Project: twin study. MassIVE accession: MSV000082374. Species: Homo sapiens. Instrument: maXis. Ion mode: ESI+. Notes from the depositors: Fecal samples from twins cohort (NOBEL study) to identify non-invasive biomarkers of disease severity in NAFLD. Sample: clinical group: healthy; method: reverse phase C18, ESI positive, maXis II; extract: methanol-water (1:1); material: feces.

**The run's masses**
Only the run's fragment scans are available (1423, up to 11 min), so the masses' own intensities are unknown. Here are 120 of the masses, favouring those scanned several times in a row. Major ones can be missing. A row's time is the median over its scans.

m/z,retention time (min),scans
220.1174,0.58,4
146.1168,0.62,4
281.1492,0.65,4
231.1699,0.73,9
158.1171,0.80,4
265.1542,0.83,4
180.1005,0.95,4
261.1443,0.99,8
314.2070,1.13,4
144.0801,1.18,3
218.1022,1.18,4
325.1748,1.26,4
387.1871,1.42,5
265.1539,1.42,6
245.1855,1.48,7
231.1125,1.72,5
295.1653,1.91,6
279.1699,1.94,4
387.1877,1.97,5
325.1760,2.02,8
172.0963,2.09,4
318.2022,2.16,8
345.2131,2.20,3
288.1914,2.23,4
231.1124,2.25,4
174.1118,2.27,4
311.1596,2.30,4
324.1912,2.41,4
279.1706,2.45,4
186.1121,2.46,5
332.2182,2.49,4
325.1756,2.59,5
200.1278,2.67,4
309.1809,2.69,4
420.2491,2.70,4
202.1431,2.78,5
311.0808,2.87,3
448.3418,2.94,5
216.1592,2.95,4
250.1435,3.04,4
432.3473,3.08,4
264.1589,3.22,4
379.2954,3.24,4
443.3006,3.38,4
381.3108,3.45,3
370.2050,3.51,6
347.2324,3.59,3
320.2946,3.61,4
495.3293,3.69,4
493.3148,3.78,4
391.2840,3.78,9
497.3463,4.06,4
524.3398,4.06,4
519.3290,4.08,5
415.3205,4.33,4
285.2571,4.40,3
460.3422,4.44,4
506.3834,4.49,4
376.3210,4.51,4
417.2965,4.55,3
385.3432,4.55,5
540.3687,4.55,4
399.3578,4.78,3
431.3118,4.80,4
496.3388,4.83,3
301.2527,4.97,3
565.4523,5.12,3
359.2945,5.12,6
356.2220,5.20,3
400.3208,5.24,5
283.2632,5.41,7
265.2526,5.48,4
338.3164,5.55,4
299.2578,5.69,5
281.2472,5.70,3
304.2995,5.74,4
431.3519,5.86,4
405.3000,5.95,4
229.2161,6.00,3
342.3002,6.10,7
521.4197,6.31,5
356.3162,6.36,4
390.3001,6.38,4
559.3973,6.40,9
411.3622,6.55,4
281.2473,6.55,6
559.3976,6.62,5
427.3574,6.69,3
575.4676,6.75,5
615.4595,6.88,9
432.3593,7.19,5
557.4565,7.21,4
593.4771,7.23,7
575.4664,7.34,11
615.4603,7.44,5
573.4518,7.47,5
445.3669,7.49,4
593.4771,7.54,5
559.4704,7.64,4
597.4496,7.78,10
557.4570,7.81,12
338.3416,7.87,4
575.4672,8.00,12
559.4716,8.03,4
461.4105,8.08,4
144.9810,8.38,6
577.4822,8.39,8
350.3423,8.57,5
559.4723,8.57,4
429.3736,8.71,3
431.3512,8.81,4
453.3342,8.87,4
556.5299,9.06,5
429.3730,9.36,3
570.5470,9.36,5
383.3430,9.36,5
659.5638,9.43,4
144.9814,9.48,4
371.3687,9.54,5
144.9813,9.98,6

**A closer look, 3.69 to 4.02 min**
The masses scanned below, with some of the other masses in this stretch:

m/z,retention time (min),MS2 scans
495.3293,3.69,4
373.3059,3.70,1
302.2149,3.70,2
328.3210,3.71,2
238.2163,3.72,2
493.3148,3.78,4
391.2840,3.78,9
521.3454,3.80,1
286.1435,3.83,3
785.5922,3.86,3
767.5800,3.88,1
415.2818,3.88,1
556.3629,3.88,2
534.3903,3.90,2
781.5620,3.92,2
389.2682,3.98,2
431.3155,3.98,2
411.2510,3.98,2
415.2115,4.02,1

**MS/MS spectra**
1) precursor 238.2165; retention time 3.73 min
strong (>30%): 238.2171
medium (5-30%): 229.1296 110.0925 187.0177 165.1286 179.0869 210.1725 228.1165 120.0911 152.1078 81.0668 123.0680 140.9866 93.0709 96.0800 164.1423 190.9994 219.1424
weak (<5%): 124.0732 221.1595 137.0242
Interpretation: Small ions: 164.1423 C11H18N+, 96.0800 C6H10N+.

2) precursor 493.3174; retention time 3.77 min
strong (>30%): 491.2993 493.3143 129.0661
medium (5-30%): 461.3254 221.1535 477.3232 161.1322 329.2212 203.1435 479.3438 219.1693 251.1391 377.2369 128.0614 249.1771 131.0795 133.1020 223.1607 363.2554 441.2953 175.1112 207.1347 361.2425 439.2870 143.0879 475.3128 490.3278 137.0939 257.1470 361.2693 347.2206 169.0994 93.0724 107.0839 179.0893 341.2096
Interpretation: Ion formula probably C28H45O7+. A better scan would help confirm this.

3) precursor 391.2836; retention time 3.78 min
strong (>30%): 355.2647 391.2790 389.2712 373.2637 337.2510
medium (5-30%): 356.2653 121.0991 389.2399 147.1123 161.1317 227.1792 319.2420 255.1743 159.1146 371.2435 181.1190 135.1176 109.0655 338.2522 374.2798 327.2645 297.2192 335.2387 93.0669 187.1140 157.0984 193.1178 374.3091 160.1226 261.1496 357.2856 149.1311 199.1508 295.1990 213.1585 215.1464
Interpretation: Neutral losses: 3 H2O to 337.2510. Small ions: 161.1317 C12H17+, 149.1311 C11H17+, 147.1123 C6H15N2O2+.

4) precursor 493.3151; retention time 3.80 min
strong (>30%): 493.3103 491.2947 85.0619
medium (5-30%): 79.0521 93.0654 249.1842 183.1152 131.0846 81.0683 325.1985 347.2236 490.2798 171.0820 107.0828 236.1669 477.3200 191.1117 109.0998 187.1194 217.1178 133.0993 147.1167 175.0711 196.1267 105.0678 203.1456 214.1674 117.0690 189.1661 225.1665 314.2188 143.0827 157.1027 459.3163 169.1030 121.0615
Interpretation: Ion formula probably C28H45O7+. Much of the strong signal is not assigned to this ion.

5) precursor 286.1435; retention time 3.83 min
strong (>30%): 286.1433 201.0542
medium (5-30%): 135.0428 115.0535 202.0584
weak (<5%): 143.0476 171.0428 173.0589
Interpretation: Piperine, C17H19NO3, [M+H]+, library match (level 2). SMILES O=C(C=CC=Cc1ccc2c(c1)OCO2)N1CCCCC1.
Annotated peaks: m/z 115.0535 C9H7+ (C8H13NO3 lost) | m/z 135.0428 C8H7O2+ (C9H13NO lost) | m/z 143.0476 C10H7O+ (C7H13NO2 lost) | m/z 171.0428 C11H7O2+ (C6H13NO lost) | m/z 173.0589 C11H9O2+ (C6H11NO lost) | m/z 201.0542 C12H9O3+ (C5H11N lost) | m/z 286.1433 precursor

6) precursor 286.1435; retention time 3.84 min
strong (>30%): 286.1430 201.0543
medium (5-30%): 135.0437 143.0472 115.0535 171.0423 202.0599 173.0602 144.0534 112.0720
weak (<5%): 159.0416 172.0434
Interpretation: Ion formula C17H20NO3+; adduct and structure open. Confidence 0.98. Likely class: Benzodioxoles. A better scan would help confirm this.
Annotated peaks: m/z 115.0535 C9H7+ (C8H13NO3 lost) | m/z 135.0437 C8H7O2+ (C9H13NO lost) | m/z 171.0423 C11H7O2+ (C6H13NO lost) | m/z 201.0543 C12H9O3+ (C5H11N lost) | m/z 286.1430 precursor

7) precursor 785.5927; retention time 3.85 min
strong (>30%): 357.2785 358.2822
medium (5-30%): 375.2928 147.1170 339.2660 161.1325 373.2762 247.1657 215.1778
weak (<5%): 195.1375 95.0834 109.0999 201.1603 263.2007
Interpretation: Ion formula C48H81O8+; adduct and structure open.

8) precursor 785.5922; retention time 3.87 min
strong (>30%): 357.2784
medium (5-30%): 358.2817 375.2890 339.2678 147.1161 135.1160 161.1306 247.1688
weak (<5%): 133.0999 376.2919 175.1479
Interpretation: Ion formula C48H81O8+; adduct and structure open.

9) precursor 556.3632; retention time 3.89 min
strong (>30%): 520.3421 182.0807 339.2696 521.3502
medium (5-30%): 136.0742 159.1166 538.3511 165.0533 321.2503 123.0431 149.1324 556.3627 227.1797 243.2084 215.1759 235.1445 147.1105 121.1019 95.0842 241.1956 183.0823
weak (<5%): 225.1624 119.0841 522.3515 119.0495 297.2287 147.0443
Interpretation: Ion formula C33H50NO6+; adduct and structure open. A better scan would help confirm this.

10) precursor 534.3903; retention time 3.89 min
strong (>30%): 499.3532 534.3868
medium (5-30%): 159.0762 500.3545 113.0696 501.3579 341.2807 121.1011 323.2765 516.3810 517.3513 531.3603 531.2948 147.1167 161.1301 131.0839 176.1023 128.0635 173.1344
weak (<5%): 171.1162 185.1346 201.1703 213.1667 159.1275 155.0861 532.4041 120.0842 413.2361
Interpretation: Ion formula probably C30H52N3O5+.

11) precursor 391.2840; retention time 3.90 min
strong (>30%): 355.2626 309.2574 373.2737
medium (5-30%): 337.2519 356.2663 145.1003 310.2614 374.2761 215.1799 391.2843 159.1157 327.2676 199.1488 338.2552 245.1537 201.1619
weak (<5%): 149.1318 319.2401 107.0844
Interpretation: Ion formula C24H39O4+; adduct and structure open. A better scan would help confirm this.

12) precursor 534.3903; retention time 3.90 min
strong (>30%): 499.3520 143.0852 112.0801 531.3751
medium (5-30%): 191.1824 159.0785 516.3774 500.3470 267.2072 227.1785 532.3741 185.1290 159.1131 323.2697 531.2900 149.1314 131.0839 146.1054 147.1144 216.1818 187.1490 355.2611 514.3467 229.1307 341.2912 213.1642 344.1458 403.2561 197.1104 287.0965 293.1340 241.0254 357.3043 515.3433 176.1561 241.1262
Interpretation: Ion formula probably C30H52N3O5+. A better scan would help confirm this.

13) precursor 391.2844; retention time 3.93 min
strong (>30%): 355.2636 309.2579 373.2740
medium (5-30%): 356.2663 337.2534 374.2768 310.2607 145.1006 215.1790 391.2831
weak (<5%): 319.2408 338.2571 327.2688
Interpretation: Ion formula C24H39O4+; adduct and structure open. A better scan would help confirm this.

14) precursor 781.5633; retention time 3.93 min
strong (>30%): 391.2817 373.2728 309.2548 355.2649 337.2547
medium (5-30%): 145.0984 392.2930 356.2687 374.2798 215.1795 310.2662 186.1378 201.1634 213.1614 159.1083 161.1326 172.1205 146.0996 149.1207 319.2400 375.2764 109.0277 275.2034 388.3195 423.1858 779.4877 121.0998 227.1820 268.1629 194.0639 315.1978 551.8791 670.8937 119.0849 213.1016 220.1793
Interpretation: Ion formula C48H77O8+; adduct and structure open. A better scan would help confirm this. Confidence 0.97.
Annotated peaks: m/z 109.0277 C6H5O2+ | m/z 119.0849 C9H11+ | m/z 121.0998 C9H13+ | m/z 201.1634 C15H21+ | m/z 309.2548 C23H33+ | m/z 319.2400 C24H31+ | m/z 373.2728 C24H37O3+ | m/z 374.2798 C24H38O3+• | m/z 391.2817 C24H39O4+

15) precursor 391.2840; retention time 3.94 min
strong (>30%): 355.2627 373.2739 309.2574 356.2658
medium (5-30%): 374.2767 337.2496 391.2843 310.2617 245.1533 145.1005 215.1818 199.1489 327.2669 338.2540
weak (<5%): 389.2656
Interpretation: Ion formula C24H39O4+; adduct and structure open. A better scan would help confirm this.

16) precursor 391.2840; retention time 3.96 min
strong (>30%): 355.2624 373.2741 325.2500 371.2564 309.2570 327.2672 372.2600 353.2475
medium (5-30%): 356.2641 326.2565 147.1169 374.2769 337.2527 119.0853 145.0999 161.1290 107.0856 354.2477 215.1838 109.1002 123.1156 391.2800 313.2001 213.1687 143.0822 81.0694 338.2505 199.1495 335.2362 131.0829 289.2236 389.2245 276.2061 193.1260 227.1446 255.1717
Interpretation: Ion formula C24H39O4+; adduct and structure open. A better scan would help confirm this.

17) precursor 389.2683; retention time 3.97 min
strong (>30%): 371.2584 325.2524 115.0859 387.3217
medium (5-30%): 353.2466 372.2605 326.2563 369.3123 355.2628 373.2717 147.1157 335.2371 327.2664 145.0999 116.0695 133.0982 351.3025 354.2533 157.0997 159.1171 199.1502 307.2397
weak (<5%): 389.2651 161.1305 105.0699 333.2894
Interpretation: Ion formula C24H37O4+; adduct and structure open. A better scan would help confirm this.

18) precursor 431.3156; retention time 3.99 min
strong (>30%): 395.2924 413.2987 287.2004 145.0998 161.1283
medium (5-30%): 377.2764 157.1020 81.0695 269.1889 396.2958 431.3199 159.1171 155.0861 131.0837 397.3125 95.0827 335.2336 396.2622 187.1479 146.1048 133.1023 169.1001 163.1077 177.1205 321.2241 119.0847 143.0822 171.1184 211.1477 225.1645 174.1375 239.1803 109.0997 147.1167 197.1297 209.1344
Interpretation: Ion formula C27H43O4+; adduct and structure open. A better scan would help confirm this.

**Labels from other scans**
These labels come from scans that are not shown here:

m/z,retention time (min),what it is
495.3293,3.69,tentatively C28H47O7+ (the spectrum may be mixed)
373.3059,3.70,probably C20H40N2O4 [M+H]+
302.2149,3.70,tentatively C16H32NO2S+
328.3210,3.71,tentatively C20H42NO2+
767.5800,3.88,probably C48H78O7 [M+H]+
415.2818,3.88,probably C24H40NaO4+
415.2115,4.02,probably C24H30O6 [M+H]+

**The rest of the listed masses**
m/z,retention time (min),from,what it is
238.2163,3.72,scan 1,not assigned
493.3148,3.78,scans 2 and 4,tentatively C28H45O7+
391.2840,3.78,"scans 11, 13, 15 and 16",probably C24H39O4+
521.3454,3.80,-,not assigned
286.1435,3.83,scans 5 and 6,"putatively Piperine, C17H19NO3 [M+H]+"
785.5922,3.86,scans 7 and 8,probably C48H81O8+
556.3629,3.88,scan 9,probably C33H50NO6+
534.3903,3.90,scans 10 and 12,tentatively C30H52N3O5+
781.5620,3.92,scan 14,probably C48H77O8+
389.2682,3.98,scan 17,probably C24H37O4+
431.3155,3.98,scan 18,probably C27H43O4+
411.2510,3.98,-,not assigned